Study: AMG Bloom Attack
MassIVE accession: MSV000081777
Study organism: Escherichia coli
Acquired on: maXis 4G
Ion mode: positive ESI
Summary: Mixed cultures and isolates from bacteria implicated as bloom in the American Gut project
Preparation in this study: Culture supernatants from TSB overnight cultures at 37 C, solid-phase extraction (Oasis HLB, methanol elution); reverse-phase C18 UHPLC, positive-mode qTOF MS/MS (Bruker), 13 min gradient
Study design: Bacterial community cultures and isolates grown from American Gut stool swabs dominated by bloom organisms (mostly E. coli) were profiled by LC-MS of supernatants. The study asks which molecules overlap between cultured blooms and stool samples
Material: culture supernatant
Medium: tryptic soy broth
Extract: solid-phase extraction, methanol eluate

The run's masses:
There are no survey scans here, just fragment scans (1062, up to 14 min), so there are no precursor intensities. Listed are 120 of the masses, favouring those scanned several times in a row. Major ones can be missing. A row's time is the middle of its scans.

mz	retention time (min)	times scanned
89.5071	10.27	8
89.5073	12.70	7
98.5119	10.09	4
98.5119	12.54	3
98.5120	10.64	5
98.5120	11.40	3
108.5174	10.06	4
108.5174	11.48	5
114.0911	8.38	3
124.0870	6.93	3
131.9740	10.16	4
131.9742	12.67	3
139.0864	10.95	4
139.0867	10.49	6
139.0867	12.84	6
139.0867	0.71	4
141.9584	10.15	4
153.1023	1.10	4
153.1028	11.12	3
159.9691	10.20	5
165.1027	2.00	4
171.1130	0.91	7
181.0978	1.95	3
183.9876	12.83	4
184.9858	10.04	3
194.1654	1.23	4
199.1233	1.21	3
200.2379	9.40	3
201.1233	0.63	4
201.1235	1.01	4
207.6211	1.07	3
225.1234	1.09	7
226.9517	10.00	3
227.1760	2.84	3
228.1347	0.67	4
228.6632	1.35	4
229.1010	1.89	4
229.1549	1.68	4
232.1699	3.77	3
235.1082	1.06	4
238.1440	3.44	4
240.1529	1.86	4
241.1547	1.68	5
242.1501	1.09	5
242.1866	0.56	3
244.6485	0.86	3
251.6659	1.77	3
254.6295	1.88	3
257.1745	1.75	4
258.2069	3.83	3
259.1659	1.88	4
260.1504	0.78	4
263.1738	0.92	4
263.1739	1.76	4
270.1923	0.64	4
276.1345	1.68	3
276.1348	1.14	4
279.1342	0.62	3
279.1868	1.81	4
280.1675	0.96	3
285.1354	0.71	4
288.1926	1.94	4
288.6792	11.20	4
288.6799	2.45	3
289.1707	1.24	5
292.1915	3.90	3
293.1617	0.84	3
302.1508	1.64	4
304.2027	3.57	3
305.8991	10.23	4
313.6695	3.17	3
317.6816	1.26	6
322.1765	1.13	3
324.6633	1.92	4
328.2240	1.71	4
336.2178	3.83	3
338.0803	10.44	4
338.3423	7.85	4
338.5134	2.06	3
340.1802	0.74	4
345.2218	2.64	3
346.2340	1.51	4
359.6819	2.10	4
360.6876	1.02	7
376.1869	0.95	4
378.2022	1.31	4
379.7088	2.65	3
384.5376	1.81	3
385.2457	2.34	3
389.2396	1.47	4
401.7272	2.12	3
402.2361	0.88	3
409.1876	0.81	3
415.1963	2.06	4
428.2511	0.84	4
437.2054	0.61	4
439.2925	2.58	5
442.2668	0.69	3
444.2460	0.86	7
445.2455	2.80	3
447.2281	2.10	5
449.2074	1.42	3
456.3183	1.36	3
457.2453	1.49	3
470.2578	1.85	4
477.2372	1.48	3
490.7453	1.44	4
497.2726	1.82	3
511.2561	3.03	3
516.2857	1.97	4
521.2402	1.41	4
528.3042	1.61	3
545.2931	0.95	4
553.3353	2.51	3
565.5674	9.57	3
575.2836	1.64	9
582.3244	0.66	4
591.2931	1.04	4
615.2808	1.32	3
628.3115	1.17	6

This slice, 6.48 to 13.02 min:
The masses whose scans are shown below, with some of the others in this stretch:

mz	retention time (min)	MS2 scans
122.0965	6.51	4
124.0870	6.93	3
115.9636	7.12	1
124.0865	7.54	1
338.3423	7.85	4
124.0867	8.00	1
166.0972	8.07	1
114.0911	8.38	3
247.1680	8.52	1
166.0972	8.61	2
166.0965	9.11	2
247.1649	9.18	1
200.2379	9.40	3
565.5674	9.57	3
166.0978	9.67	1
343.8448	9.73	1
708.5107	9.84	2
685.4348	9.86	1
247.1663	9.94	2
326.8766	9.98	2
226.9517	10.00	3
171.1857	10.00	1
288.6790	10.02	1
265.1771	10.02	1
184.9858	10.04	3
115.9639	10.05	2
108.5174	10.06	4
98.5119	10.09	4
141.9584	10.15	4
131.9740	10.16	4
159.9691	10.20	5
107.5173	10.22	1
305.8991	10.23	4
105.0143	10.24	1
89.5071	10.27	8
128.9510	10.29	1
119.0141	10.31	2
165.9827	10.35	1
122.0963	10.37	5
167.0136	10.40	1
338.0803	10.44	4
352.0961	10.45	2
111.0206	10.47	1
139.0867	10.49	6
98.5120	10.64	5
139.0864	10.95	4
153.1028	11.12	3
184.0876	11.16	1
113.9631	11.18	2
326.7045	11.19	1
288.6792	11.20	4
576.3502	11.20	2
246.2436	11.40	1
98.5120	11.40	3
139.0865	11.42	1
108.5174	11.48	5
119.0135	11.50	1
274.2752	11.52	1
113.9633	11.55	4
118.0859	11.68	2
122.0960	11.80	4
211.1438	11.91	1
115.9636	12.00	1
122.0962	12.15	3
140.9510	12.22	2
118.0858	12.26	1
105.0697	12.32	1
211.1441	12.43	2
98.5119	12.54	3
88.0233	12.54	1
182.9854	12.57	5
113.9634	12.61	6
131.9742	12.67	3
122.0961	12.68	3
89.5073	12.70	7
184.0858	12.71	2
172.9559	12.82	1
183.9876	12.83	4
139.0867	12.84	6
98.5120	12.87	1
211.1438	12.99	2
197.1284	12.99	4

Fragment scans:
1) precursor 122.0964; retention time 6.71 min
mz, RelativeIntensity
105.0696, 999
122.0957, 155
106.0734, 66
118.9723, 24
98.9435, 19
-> The ion is C8H12N+.

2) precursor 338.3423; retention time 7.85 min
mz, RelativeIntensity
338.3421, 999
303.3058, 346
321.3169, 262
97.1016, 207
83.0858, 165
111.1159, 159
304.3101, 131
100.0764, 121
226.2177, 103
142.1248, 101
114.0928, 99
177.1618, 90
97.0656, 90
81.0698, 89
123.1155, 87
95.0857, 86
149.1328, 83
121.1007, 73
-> Peaks explained: 321.3169 C22H41O+, 303.3058 C22H39+, 97.1016 C7H13+, 83.0858 C6H11+. Ion C22H44NO+, likely [M+H]+ of C22H43NO; structure open.

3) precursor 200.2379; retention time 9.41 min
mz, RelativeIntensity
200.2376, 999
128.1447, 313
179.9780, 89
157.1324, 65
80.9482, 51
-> The ion is C13H30N+. Likely class: Organonitrogen compounds.

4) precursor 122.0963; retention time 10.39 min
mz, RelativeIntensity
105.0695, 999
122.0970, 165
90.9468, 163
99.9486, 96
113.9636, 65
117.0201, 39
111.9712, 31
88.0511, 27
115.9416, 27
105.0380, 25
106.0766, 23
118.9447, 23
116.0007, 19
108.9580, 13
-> The ion is C8H12N+.

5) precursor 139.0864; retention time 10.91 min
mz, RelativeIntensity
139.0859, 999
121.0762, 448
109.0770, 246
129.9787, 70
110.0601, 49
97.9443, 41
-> Peaks explained: 121.0762 C7H9N2+, 110.0601 C6H8NO+, 109.0770 C6H9N2+. Ion C7H11N2O+, likely [M+H]+ of C7H10N2O; structure open.
Chance of each structure for C7H10N2O [M+H]+: (5-cyclopropyl-1H-imidazol-2-yl)methanol, OCc1ncc(C2CC2)[nH]1, p=0.15; [2-(1H-imidazol-2-yl)cyclopropyl]methanol, OCC1CC1c1ncc[nH]1, p=0.09; 3-(2-methyl-1H-imidazol-5-yl)prop-2-en-1-ol, Cc1ncc(C=CCO)[nH]1, p=0.06; (5,6-dimethylpyrazin-2-yl)methanol, Cc1ncc(CO)nc1C, p=0.04; not listed, p=0.66

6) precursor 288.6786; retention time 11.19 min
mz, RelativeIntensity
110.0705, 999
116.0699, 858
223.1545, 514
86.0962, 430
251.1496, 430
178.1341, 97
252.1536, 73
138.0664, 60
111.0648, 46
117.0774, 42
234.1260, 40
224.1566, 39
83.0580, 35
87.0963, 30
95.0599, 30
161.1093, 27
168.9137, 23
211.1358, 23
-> Fragments with one fitting formula: 86.0962 C5H12N+. Possible markers: 86.0962 (leucine or isoleucine immonium).

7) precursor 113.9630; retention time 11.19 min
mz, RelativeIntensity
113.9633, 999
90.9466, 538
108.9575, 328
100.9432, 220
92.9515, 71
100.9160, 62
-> Reads as inorganic or metal-containing ion.

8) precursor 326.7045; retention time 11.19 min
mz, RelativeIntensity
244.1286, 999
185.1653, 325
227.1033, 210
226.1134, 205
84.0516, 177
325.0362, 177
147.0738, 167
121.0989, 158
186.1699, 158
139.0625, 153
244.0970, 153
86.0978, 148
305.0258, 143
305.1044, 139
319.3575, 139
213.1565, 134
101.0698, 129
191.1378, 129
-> Fragments with one fitting formula: 101.0698 C4H9N2O+, 86.0978 C5H12N+.

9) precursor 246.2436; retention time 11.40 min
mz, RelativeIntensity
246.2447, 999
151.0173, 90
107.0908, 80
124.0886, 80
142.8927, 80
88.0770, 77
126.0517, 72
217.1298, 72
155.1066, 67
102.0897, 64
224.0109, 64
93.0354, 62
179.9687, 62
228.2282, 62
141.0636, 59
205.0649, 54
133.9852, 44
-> Tentative composition C14H32NO2+. A better scan would help confirm this.

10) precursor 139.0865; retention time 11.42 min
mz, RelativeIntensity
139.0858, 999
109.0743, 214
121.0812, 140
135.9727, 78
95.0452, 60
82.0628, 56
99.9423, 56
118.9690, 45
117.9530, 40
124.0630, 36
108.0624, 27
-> Tentative composition C7H11N2O+.

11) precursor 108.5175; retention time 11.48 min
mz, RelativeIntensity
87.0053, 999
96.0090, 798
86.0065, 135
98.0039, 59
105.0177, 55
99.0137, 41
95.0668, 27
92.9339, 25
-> No annotation.

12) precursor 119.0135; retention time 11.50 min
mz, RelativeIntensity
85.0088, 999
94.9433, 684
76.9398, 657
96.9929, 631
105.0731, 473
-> Reads as inorganic or metal-containing ion. A better scan would help confirm this.

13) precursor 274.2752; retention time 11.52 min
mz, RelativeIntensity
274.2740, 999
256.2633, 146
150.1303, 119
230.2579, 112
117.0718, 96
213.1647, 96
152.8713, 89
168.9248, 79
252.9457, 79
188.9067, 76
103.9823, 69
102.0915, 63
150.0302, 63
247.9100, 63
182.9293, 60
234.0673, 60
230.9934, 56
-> Neutral losses: H2O to 256.2633. The ion is C16H36NO2+. A better scan would help confirm this.

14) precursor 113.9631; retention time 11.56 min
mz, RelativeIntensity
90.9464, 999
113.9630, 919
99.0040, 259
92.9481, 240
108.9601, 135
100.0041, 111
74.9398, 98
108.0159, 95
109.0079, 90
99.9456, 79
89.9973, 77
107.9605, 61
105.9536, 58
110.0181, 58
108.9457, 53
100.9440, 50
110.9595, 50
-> Reads as inorganic or metal-containing ion.

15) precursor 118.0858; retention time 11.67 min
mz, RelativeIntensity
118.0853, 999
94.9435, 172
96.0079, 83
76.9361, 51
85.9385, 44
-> Tentative composition C5H12NO2+.

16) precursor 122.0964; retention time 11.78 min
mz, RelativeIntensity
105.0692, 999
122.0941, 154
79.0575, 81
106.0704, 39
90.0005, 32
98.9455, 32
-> The ion is C8H12N+.

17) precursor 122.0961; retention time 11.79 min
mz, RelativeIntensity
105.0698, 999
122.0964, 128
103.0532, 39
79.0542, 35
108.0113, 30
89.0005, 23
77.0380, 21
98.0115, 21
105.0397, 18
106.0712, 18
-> The ion is C8H12N+.

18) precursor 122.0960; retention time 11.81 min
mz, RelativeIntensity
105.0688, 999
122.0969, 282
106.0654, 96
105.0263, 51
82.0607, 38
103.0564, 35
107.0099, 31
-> The ion is C8H12N+.

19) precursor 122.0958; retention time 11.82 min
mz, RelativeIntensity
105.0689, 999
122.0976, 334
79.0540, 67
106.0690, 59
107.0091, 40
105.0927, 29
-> The ion is C8H12N+. Likely class: Benzene and substituted derivatives.

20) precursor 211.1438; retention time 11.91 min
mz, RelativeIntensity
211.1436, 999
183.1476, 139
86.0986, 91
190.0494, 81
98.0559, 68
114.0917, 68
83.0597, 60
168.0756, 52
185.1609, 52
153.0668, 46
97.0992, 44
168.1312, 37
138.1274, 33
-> Neutral losses: CO to 183.1476. Assigned product ions: 183.1476 C10H19N2O+, 114.0917 C6H12NO+. [M+H]+ of C11H18N2O2; a weak lead is Cyclo(proline-leucine), CC(C)CC1NC(=O)C2CCCN2C1=O or something close to it.

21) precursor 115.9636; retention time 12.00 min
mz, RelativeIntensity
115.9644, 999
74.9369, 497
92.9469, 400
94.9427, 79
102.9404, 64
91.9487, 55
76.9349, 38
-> Reads as inorganic or metal-containing ion.

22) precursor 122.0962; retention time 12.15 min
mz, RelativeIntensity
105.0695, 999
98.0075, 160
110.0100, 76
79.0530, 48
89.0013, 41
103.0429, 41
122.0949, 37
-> The ion is C8H12N+. Likely class: Benzene and substituted derivatives.

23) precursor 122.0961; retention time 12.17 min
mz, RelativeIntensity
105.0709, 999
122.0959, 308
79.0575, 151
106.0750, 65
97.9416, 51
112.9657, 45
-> The ion is C8H12N+.

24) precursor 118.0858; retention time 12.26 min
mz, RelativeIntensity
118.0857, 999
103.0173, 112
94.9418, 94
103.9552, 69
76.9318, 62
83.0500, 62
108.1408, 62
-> Tentative composition C5H12NO2+.

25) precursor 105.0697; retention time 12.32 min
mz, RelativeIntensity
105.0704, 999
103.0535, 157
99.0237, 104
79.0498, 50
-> The ion is C8H9+.

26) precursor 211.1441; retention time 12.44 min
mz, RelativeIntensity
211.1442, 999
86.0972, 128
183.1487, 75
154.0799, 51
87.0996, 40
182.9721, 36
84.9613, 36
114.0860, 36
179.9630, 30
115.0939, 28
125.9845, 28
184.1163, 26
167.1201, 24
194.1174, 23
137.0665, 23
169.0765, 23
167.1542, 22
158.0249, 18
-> Neutral losses: NH3 to 194.1174, CO to 183.1487, CO2 to 167.1542. Fragment formulas: 183.1487 C10H19N2O+, 86.0972 C5H12N+. Tentative composition C11H19N2O2+.

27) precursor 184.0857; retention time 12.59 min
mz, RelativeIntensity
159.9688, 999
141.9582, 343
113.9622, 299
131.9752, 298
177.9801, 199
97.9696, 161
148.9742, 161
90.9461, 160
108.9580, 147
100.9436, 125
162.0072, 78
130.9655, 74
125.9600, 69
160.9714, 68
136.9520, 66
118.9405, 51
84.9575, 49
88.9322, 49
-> Reads as inorganic or metal-containing ion.

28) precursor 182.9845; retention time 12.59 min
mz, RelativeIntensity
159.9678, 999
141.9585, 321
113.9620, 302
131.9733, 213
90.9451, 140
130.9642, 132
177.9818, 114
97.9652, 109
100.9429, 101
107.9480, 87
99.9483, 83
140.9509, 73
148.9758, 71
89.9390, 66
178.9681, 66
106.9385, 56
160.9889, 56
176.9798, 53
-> Reads as inorganic or metal-containing ion.

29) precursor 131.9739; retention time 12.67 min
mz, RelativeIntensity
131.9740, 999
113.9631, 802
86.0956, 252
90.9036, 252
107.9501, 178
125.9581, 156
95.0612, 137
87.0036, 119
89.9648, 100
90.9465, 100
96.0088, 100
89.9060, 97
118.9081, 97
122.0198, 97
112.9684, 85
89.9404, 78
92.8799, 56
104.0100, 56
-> Reads as inorganic or metal-containing ion.

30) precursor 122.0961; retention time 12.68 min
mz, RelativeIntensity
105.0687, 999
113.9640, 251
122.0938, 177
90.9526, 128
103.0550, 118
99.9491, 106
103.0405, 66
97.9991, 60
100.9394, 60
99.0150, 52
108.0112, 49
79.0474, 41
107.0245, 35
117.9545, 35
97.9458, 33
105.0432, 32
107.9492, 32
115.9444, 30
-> Neutral losses: NH3 to 105.0687. The ion is C8H12N+. A better scan would help confirm this.

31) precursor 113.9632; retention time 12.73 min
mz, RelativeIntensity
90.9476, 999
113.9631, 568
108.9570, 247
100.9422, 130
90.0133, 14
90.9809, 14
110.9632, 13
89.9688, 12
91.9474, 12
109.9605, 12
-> Reads as inorganic or metal-containing ion.

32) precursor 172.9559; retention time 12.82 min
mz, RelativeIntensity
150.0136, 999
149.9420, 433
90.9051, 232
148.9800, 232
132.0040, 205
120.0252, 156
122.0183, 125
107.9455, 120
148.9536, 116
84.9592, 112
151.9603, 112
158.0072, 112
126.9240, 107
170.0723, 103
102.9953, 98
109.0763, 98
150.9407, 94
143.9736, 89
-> Reads as inorganic or metal-containing ion. A better scan would help confirm this.

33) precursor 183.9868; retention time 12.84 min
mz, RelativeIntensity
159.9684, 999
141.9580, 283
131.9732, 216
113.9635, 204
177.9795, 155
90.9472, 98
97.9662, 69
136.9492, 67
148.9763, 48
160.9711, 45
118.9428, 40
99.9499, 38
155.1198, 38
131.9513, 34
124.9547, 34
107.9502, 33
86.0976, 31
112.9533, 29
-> Reads as inorganic or metal-containing ion.

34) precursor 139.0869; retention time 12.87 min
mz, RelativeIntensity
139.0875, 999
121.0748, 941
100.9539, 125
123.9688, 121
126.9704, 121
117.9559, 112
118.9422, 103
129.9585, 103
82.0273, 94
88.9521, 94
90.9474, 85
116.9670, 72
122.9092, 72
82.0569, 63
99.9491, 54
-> Peaks explained: 121.0748 C7H9N2+, 82.0273 C4H4NO+. Ion C7H11N2O+, likely [M+H]+ of C7H10N2O; structure open.
Chance of each structure for C7H10N2O [M+H]+: 1-(1H-imidazol-2-yl)but-3-en-2-ol, C=CC(O)Cc1ncc[nH]1, p=0.35; (5-cyclopropyl-1H-imidazol-2-yl)methanol, OCc1ncc(C2CC2)[nH]1, p=0.06; 6-methyl-6,7-dihydro-5H-pyrrolo[1,2-a]imidazol-7-ol, CC1Cn2ccnc2C1O, p=0.05; 5,6,7,8-tetrahydroimidazo[1,2-a]pyridin-6-ol, OC1CCc2nccn2C1, p=0.05; not listed, p=0.49

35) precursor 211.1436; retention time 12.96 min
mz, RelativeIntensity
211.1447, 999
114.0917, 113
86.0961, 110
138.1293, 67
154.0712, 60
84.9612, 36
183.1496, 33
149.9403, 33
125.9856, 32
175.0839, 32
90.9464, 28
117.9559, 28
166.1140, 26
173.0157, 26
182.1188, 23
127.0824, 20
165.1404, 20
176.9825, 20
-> Neutral losses: CO to 183.1496. Assigned product ions: 183.1496 C10H19N2O+, 182.1188 C10H16NO2+, 114.0917 C6H12NO+, 86.0961 C5H12N+. [M+H]+ of C11H18N2O2; a weak lead is Cyclo(proline-leucine), CC(C)CC1NC(=O)C2CCCN2C1=O or something close to it.

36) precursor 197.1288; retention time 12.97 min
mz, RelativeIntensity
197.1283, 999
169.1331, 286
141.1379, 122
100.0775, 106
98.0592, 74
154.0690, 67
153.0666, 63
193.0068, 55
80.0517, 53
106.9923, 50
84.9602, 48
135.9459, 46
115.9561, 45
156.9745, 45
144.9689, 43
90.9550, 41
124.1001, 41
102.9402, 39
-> Neutral losses: CO to 169.1331. Fragment formulas: 169.1331 C9H17N2O+, 141.1379 C8H17N2+. Tentative composition C10H17N2O2+.

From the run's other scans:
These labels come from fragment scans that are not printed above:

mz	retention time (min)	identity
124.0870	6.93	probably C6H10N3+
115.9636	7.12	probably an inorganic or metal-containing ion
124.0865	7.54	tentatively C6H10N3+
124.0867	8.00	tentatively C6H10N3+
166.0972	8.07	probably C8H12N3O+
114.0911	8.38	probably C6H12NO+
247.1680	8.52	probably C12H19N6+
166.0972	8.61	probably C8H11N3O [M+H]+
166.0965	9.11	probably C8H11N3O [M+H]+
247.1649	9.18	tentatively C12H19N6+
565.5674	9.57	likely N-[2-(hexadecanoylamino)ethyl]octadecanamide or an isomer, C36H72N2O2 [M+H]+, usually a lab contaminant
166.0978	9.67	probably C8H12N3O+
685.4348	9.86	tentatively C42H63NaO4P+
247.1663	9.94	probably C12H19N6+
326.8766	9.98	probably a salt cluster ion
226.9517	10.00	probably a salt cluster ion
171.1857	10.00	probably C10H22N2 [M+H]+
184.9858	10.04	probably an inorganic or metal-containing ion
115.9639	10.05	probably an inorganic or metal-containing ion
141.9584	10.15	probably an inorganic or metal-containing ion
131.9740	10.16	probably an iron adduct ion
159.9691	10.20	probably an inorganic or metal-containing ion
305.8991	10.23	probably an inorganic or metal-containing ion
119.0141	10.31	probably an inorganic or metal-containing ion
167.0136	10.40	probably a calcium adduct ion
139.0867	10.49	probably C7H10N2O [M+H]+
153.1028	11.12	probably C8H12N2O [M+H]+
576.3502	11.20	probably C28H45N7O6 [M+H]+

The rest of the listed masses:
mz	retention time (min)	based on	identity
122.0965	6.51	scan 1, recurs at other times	C8H12N+ (perhaps background, or a peak's tail)
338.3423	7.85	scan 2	probably C22H43NO [M+H]+
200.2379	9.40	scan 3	C13H30N+
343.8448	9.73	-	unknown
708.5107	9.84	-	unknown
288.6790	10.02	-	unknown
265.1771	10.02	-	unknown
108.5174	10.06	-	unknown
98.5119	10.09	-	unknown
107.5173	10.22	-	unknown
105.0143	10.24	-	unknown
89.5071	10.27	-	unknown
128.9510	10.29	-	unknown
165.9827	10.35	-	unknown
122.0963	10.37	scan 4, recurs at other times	C8H12N+ (perhaps background, or a peak's tail)
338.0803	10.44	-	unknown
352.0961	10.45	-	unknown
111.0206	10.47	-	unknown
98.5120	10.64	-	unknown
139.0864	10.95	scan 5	probably C7H10N2O [M+H]+
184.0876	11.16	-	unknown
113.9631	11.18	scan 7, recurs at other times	probably an inorganic or metal-containing ion (perhaps background, or a peak's tail)
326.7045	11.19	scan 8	unknown
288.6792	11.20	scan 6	unknown
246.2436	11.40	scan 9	tentatively C14H32NO2+
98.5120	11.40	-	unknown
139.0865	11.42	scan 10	tentatively C7H11N2O+
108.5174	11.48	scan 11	unknown
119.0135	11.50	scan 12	probably an inorganic or metal-containing ion
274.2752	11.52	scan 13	probably C16H36NO2+
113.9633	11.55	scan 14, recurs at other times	probably an inorganic or metal-containing ion (perhaps background, or a peak's tail)
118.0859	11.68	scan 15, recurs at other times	tentatively C5H12NO2+ (perhaps background, or a peak's tail)
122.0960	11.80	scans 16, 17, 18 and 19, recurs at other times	C8H12N+ (perhaps background, or a peak's tail)
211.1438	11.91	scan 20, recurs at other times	tentatively Cyclo(proline-leucine) or an isomer, C11H18N2O2 [M+H]+ (perhaps background, or a peak's tail)
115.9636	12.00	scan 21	probably an inorganic or metal-containing ion
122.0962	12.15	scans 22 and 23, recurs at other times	C8H12N+ (perhaps background, or a peak's tail)
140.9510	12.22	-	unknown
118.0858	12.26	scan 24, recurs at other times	tentatively C5H12NO2+ (perhaps background, or a peak's tail)
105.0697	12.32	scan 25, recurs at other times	probably C8H9+ (perhaps background, or a peak's tail)
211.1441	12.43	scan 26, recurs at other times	tentatively C11H19N2O2+ (perhaps background, or a peak's tail)
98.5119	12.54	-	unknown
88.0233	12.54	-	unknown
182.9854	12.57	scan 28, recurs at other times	probably an inorganic or metal-containing ion (perhaps background, or a peak's tail)
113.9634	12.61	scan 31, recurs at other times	probably an inorganic or metal-containing ion (perhaps background, or a peak's tail)
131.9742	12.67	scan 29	probably an inorganic or metal-containing ion
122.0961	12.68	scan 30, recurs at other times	probably C8H12N+ (perhaps background, or a peak's tail)
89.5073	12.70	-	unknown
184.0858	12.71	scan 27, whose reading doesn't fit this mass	unknown
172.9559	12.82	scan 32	probably an inorganic or metal-containing ion
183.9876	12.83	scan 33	probably an inorganic or metal-containing ion
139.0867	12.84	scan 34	probably C7H10N2O [M+H]+
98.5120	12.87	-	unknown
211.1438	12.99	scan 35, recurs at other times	tentatively Cyclo(proline-leucine) or an isomer, C11H18N2O2 [M+H]+ (perhaps background, or a peak's tail)
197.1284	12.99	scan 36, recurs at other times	tentatively C10H17N2O2+ (perhaps background, or a peak's tail)